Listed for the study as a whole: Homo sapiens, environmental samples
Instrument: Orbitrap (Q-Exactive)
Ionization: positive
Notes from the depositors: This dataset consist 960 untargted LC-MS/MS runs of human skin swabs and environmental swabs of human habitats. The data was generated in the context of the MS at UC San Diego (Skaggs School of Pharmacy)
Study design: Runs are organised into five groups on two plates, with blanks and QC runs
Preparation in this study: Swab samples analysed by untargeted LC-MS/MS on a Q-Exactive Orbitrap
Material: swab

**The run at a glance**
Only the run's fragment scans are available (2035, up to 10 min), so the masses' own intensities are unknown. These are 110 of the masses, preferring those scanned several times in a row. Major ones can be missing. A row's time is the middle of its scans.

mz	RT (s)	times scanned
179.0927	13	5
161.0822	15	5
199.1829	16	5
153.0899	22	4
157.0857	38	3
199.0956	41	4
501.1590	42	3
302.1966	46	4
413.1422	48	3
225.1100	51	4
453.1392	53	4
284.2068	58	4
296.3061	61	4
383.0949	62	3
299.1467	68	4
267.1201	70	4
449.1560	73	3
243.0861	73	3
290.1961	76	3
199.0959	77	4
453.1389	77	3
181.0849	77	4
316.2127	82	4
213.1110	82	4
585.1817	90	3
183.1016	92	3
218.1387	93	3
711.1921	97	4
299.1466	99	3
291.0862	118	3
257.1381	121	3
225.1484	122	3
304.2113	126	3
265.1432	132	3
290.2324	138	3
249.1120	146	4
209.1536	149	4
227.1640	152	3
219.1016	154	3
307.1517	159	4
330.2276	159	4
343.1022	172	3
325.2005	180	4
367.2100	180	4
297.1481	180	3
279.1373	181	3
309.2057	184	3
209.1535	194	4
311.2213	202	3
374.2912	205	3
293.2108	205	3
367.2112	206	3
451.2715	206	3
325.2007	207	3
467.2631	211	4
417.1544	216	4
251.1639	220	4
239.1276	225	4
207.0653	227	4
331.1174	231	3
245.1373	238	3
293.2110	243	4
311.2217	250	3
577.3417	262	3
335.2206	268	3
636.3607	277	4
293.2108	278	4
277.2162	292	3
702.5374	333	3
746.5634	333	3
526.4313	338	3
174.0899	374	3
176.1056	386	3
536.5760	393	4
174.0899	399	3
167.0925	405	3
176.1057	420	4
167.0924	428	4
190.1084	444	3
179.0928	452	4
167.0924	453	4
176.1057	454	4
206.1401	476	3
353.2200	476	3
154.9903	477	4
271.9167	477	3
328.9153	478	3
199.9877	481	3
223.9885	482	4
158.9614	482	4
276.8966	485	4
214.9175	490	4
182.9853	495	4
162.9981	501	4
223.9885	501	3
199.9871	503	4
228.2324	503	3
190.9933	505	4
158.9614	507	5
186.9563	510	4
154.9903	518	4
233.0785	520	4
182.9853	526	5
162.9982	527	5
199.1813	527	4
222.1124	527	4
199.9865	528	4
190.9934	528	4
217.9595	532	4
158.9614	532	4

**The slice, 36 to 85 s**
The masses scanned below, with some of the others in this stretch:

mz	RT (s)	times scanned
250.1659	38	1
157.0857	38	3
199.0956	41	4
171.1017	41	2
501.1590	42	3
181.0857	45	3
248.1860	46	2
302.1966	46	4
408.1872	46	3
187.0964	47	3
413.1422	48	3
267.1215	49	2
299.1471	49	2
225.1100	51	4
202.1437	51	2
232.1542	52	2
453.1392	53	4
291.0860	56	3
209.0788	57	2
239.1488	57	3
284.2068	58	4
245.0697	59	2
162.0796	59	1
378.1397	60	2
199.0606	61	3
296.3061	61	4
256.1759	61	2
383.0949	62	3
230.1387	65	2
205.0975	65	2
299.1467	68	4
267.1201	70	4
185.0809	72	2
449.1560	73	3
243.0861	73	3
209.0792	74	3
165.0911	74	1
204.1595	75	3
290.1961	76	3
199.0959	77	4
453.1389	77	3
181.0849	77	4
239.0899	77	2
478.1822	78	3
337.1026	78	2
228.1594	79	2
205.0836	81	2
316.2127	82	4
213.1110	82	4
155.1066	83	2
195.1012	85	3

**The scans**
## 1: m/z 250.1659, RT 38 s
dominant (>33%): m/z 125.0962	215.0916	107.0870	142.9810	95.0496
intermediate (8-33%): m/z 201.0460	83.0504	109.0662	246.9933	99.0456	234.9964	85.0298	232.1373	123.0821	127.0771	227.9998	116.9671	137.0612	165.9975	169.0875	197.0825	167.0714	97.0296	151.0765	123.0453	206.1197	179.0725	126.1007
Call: Best ion formula, uncertain: C11H24NO5+. This ion alone may not settle the call.

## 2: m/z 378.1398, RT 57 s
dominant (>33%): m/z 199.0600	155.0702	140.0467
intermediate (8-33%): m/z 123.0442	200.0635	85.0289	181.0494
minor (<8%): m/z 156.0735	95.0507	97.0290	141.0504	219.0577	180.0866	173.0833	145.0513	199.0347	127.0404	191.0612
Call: [M+NH4]+ of C15H20O10: Glucosyringic acid, COc1cc(C(=O)O)cc(OC)c1OC1OC(CO)C(O)C(O)C1O, or an isomer much like it. (p = 0.94). Likely class: Tannins.
Ranked candidates for C15H20O10 [M+NH4]+:
Glucosyringic acid, COc1cc(C(=O)O)cc(OC)c1OC1OC(CO)C(O)C(O)C1O, p=0.40
Benzoic acid + 1O, 2MeO, O-Hex, COc1cc(C(=O)OC2OC(CO)C(O)C(O)C2O)cc(OC)c1O, p=0.12
other, p=0.48
Annotated peaks:
199.0600 C9H11O5+
181.0494 C9H9O4+
180.0866 C6H14NO5+
155.0702 C8H11O3+
140.0467 C7H8O3+•
123.0442 C7H7O2+
97.0290 C5H5O2+
85.0289 C4H5O2+

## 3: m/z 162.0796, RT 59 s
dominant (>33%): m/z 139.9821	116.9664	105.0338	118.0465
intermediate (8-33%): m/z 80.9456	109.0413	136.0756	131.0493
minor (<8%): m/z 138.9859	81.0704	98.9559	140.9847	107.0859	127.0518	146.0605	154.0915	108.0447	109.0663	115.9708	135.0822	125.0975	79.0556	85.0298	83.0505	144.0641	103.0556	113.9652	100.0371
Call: By mass alone: 81.0704 C6H9+.

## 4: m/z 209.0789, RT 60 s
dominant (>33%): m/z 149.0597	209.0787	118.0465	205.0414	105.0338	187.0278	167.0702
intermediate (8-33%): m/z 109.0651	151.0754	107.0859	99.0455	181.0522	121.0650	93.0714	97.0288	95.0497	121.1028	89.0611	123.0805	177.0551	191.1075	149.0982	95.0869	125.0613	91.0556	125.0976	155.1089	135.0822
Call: Best ion formula, uncertain: C9H14NaO4+. A better scan would help confirm this.

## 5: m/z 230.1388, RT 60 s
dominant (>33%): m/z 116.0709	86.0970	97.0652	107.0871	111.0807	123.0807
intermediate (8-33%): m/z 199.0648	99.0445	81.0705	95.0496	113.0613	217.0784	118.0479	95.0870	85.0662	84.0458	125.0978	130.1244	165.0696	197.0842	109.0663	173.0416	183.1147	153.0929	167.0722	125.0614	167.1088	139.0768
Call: Best ion formula, uncertain: C11H20NO4+.

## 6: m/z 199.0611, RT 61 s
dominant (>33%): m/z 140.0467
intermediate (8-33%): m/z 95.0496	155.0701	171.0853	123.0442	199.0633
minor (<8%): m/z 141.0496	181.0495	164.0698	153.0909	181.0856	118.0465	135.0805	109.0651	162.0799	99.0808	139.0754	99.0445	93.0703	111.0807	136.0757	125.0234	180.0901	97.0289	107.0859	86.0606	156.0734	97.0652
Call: Tentatively Syringic acid, COc1cc(C(=O)O)cc(OC)c1O or a related isomer (C9H10O5, [M+H]+). (p = 0.54). Likely class: Benzene and substituted derivatives.
Ranked candidates for C9H10O5 [M+H]+:
Syringic acid, COc1cc(C(=O)O)cc(OC)c1O, p=0.34
3-Hydroxy-4,5-dimethoxybenzoic acid, COc1cc(C(=O)O)cc(O)c1OC, p=0.16
other, p=0.50
Annotated peaks:
181.0495 C9H9O4+ loss of H2O
155.0701 C8H11O3+ loss of CO2
140.0467 C7H8O3+•
123.0442 C7H7O2+ loss of C2H4O3
109.0651 C7H9O+ loss of C2H2O4
95.0496 C6H7O+

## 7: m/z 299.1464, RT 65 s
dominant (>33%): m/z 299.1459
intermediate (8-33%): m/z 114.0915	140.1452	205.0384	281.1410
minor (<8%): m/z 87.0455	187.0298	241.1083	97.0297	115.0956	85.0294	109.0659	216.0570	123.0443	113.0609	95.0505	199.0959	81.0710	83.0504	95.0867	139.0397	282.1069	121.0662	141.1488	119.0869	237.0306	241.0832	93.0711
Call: Best ion formula, uncertain: C13H24NaO6+. A better scan would help confirm this.

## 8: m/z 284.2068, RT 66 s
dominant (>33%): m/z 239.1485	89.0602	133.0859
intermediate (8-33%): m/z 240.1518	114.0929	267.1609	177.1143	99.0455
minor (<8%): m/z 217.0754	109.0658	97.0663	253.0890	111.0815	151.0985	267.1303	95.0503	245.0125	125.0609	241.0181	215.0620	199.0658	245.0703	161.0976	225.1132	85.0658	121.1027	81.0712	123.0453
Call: Likely formula C12H26O6 ([M+NH4]+, ion C12H30NO6+). A better scan would help confirm this. (p = 0.71).
Annotated peaks:
239.1485 C10H23O6+ loss of C2H7N
133.0859 C6H13O3+
89.0602 C4H9O2+

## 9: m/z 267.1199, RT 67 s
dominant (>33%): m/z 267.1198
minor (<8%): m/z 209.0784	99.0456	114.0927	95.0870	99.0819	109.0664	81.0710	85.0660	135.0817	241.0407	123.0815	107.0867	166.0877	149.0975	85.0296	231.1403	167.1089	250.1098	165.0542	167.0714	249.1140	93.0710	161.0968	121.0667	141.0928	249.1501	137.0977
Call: Best ion formula, uncertain: C12H20NaO5+. A better scan would help confirm this.

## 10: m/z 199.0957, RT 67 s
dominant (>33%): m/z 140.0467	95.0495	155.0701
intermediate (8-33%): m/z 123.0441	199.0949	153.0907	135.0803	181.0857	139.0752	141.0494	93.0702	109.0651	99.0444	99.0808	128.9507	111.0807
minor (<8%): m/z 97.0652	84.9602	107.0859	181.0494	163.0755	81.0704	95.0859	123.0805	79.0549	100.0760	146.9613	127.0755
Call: Best ion formula, uncertain: C10H15O4+. A better scan would help confirm this. (p = 0.73).
Annotated peaks:
199.0949 precursor
181.0857 C10H13O3+ loss of H2O
163.0755 C10H11O2+ loss of 2 H2O
155.0701 C8H11O3+ loss of C2H4O
153.0907 C9H13O2+ loss of CH2O2
140.0467 C7H8O3+•
139.0752 C8H11O2+ loss of C2H4O2
127.0755 C7H11O2+ loss of C3H4O2
123.0441 C7H7O2+ loss of C3H8O2
111.0807 C7H11O+ loss of C3H4O3
109.0651 C7H9O+ loss of C3H6O3
107.0859 C8H11+ loss of C2H4O4
99.0808 C6H11O+
99.0444 C5H7O2+
97.0652 C6H9O+
95.0859 C7H11+
95.0495 C6H7O+
93.0702 C7H9+
81.0704 C6H9+
79.0549 C6H7+

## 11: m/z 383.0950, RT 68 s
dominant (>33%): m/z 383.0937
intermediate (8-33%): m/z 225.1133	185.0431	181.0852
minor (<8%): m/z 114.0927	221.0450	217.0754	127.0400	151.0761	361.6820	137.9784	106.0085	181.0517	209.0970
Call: Elutes with scan 2, and together they fit one molecule, C15H20O10, as [M+NH4]+ there and [M+Na]+ here. That would make the ion C15H20NaO10+.

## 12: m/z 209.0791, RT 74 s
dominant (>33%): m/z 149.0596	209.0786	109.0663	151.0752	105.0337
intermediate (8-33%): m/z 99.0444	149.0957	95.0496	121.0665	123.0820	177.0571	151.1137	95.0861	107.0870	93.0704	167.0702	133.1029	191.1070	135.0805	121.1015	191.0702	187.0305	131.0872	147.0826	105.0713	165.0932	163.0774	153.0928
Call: Best ion formula, uncertain: C9H14NaO4+. A better scan would help confirm this.

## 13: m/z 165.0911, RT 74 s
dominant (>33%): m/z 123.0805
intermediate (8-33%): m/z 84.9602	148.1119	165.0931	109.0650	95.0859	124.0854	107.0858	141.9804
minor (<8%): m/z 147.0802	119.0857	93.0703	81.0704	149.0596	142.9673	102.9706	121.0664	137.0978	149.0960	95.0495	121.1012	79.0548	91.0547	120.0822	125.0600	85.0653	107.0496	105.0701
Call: Likely formula C10H12O2 ([M+H]+, ion C10H13O2+). (p = 0.83).
Annotated peaks:
149.0596 C9H9O2+ loss of CH4
147.0802 C10H11O+ loss of H2O
119.0857 C9H11+ loss of CH2O2
109.0650 C7H9O+ loss of C3H4O
107.0858 C8H11+ loss of C2H2O2
95.0859 C7H11+ loss of C3H2O2
95.0495 C6H7O+ loss of C4H6O
93.0703 C7H9+ loss of C3H4O2
81.0704 C6H9+ loss of C4H4O2
79.0548 C6H7+ loss of C4H6O2

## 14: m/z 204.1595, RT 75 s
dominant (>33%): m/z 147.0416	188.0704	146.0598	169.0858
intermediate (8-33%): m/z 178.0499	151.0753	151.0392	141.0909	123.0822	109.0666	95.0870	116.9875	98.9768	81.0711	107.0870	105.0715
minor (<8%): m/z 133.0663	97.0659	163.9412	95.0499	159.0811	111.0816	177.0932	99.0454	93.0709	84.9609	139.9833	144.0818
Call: Best ion formula, uncertain: C10H22NO3+. A better scan would help confirm this. Some main peaks are unassigned, so the spectrum may be mixed.

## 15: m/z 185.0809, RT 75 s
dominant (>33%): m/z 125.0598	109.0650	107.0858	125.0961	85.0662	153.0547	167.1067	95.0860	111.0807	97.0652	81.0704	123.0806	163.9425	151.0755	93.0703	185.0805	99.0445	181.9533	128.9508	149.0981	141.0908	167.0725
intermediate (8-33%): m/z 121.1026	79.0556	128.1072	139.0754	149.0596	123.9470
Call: Likely formula C9H12O4 ([M+H]+, ion C9H13O4+). (p = 0.75).
Annotated peaks:
185.0805 precursor
153.0547 C8H9O3+ loss of CH4O
149.0596 C9H9O2+ loss of 2 H2O
141.0908 C8H13O2+ loss of CO2
139.0754 C8H11O2+ loss of CH2O2
125.0598 C7H9O2+ loss of C2H4O2
111.0807 C7H11O+ loss of C2H2O3
109.0650 C7H9O+ loss of C2H4O3
107.0858 C8H11+ loss of CH2O4
99.0445 C5H7O2+ loss of C4H6O2
97.0652 C6H9O+ loss of C3H4O3
95.0860 C7H11+ loss of C2H2O4
93.0703 C7H9+ loss of C2H4O4
81.0704 C6H9+

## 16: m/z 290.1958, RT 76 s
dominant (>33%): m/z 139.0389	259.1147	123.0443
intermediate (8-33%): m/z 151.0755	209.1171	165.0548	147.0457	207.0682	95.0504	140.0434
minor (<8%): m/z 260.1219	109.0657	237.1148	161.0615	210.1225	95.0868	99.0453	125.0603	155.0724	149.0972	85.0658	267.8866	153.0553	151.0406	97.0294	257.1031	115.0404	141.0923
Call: Best ion formula, uncertain: C14H28NO5+. A better scan would help confirm this. (p = 0.76).
Annotated peaks:
209.1171 C12H17O3+
151.0755 C9H11O2+
139.0389 C7H7O3+
123.0443 C7H7O2+
109.0657 C7H9O+

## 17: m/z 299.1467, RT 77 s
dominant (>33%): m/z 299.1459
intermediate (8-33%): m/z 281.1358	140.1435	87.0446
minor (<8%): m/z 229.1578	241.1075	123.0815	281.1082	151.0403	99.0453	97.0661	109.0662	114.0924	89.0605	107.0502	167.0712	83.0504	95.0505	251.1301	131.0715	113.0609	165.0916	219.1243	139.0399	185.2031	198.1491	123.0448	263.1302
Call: Ion formula C13H24NaO6+; adduct and structure open. A better scan would help confirm this.

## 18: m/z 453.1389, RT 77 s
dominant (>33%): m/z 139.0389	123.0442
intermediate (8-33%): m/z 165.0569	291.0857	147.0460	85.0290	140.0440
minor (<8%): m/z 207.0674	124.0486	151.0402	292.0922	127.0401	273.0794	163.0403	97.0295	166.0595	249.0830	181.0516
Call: Tentatively Catechin-5-O-glucoside, OCC1OC(Oc2cc(O)cc3c2CC(O)C(c2ccc(O)c(O)c2)O3)C(O)C(O)C1O or a related isomer (C21H24O11, [M+H]+). (p = 0.51). Likely class: Flavonoids. A better scan would help confirm this.
Ranked candidates for C21H24O11 [M+H]+:
Catechin-5-O-glucoside, OCC1OC(Oc2cc(O)cc3c2CC(O)C(c2ccc(O)c(O)c2)O3)C(O)C(O)C1O, p=0.16
Catechin 7-O-glucopyranoside, OCC1OC(Oc2cc(O)c3c(c2)OC(c2ccc(O)c(O)c2)C(O)C3)C(O)C(O)C1O, p=0.15
Catechin 3-O-glucose, OCC1OC(OC2Cc3c(O)cc(O)cc3OC2c2ccc(O)c(O)c2)C(O)C(O)C1O, p=0.06
OCC1OC(CO)(OC2Cc3c(O)cc(O)cc3OC2c2ccc(O)c(O)c2)C(O)C1O, p=0.04
Catechin 3'-glucoside, OCC1OC(Oc2cc(C3Oc4cc(O)cc(O)c4CC3O)ccc2O)C(O)C(O)C1O, p=0.04
other, p=0.55
Annotated peaks:
291.0857 C15H15O6+
139.0389 C7H7O3+
123.0442 C7H7O2+
85.0290 C4H5O2+

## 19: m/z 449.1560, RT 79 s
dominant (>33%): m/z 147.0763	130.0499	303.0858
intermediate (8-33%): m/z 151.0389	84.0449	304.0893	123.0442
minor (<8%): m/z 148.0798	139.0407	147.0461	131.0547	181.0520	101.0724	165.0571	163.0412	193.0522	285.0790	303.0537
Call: Likely formula C21H24N2O9 ([M+H]+, ion C21H25N2O9+). (p = 0.88).
Ranked candidates for C21H24N2O9 [M+H]+:
NC(=O)CCC(NCc1c(O)cc(O)c2c1OC(c1ccc(O)c(O)c1)C(O)C2)C(=O)O (in silico), p=0.15
other, p=0.85
Annotated peaks:
303.0858 C16H15O6+
151.0389 C8H7O3+
147.0763 C5H11N2O3+
130.0499 C5H8NO3+
123.0442 C7H7O2+
84.0449 C4H6NO+

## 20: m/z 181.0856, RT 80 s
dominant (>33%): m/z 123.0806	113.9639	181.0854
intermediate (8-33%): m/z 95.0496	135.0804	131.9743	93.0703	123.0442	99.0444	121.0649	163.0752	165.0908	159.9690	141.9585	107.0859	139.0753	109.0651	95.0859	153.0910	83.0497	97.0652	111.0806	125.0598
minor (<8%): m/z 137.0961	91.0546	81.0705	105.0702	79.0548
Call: Best ion formula, uncertain: C10H13O3+. (p = 0.88).
Annotated peaks:
181.0854 precursor
163.0752 C10H11O2+ loss of H2O
153.0910 C9H13O2+ loss of CO
139.0753 C8H11O2+ loss of C2H2O
137.0961 C9H13O+ loss of CO2
125.0598 C7H9O2+ loss of C3H4O
123.0442 C7H7O2+ loss of C3H6O
121.0649 C8H9O+ loss of C2H4O2
111.0806 C7H11O+ loss of C3H2O2
109.0651 C7H9O+ loss of C3H4O2
107.0859 C8H11+ loss of C2H2O3
105.0702 C8H9+ loss of C2H4O3
99.0444 C5H7O2+ loss of C5H6O
97.0652 C6H9O+ loss of C4H4O2
95.0859 C7H11+ loss of C3H2O3
95.0496 C6H7O+ loss of C4H6O2
93.0703 C7H9+ loss of C3H4O3
91.0546 C7H7+ loss of C3H6O3
83.0497 C5H7O+ loss of C5H6O2
81.0705 C6H9+
79.0548 C6H7+

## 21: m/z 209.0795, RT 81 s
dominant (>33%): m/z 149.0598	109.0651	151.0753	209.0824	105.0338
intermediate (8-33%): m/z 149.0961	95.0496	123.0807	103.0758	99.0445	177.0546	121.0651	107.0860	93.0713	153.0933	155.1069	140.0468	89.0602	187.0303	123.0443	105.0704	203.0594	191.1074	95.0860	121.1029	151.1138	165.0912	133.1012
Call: By mass alone: 165.0912 C10H13O2+, 133.1012 C10H13+, 123.0443 C7H7O2+, 121.0651 C8H9O+, 109.0651 C7H9O+, 107.0860 C8H11+, 105.0704 C8H9+, 103.0758 C5H11O2+, 99.0445 C5H7O2+, 95.0860 C7H11+, 95.0496 C6H7O+, 89.0602 C4H9O2+.

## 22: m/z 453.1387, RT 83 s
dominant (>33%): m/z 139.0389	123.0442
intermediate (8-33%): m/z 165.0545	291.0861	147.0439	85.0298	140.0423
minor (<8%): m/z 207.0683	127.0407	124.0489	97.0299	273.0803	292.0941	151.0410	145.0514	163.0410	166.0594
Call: Tentatively Catechin 7-O-glucopyranoside, OCC1OC(Oc2cc(O)c3c(c2)OC(c2ccc(O)c(O)c2)C(O)C3)C(O)C(O)C1O or a related isomer (C21H24O11, [M+H]+). (p = 0.50). Likely class: Flavonoids.
Annotated peaks:
291.0861 C15H15O6+
165.0545 C9H9O3+
147.0439 C9H7O2+
139.0389 C7H7O3+
123.0442 C7H7O2+

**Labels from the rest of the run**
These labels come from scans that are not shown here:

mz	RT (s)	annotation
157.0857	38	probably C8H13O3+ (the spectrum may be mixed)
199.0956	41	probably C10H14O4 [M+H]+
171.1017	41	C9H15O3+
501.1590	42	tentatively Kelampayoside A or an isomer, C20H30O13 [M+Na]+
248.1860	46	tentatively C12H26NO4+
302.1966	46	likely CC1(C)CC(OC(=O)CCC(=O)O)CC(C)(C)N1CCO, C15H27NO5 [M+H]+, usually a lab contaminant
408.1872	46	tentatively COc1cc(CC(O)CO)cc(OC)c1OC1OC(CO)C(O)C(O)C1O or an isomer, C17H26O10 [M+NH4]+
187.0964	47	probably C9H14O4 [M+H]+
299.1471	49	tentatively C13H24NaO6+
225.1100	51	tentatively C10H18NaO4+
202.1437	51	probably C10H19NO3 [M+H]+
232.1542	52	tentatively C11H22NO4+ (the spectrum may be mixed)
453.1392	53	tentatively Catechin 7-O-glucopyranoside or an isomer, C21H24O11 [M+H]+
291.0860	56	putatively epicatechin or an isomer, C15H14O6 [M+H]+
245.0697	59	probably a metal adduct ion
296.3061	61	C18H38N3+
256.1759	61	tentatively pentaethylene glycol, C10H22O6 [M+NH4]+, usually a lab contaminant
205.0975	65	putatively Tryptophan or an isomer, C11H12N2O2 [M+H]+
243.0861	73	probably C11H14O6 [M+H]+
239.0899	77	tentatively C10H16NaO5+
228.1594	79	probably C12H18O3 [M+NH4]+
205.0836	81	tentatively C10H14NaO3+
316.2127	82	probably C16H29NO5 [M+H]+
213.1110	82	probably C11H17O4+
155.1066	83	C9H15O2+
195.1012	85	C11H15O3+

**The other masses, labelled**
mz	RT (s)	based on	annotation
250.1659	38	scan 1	tentatively C11H24NO5+
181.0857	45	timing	probably [M+H-H2O]+ of the molecule that gives 199.0956 (C10H14O4)
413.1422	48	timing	probably [M+Na]+ of the molecule that gives 408.1872 (tentatively COc1cc(CC(O)CO)cc(OC)c1OC1OC(CO)C(O)C(O)C1O or an isomer)
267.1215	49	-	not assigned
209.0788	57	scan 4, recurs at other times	tentatively C9H14NaO4+ (perhaps background, or a peak's tail)
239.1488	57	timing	probably [M+H]+ of the molecule that gives 256.1759 (tentatively pentaethylene glycol), usually a lab contaminant
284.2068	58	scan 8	probably C12H26O6 [M+NH4]+
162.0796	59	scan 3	not assigned
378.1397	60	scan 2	Glucosyringic acid or an isomer, C15H20O10 [M+NH4]+
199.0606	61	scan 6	tentatively Syringic acid or an isomer, C9H10O5 [M+H]+
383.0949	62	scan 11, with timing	probably [M+Na]+ of the molecule that gives 378.1397 (Glucosyringic acid or an isomer)
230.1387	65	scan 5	tentatively C11H20NO4+
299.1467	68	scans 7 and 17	tentatively C13H24NaO6+
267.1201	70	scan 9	tentatively C12H20NaO5+
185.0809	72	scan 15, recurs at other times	probably C9H12O4 [M+H]+ (perhaps background, or a peak's tail)
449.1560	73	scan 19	probably C21H24N2O9 [M+H]+
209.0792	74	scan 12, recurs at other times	tentatively C9H14NaO4+ (perhaps background, or a peak's tail)
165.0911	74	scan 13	probably C10H12O2 [M+H]+
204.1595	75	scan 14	tentatively C10H22NO3+ (the spectrum may be mixed)
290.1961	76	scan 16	tentatively C14H28NO5+
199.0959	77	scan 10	tentatively C10H15O4+
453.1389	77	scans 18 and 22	tentatively Catechin-5-O-glucoside or an isomer, C21H24O11 [M+H]+
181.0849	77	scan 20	tentatively C10H13O3+
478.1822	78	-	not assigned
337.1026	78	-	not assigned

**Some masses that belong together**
- At 41 s, 2 masses probably come from one molecule, C10H14O4: 199.0956 [M+H]+ and 181.0857 [M+H-H2O]+.
- At 46 s, 2 masses probably come from one molecule, tentatively COc1cc(CC(O)CO)cc(OC)c1OC1OC(CO)C(O)C(O)C1O or an isomer (C17H26O10): 408.1872 [M+NH4]+ and 413.1422 [M+Na]+.
- At 60 s, 2 masses probably come from one molecule, Glucosyringic acid or an isomer (C15H20O10): 378.1397 [M+NH4]+ and 383.0949 [M+Na]+.
- At 61 s, 2 masses probably come from one molecule, tentatively pentaethylene glycol (C10H22O6), usually a lab contaminant: 256.1759 [M+NH4]+ and 239.1488 [M+H]+.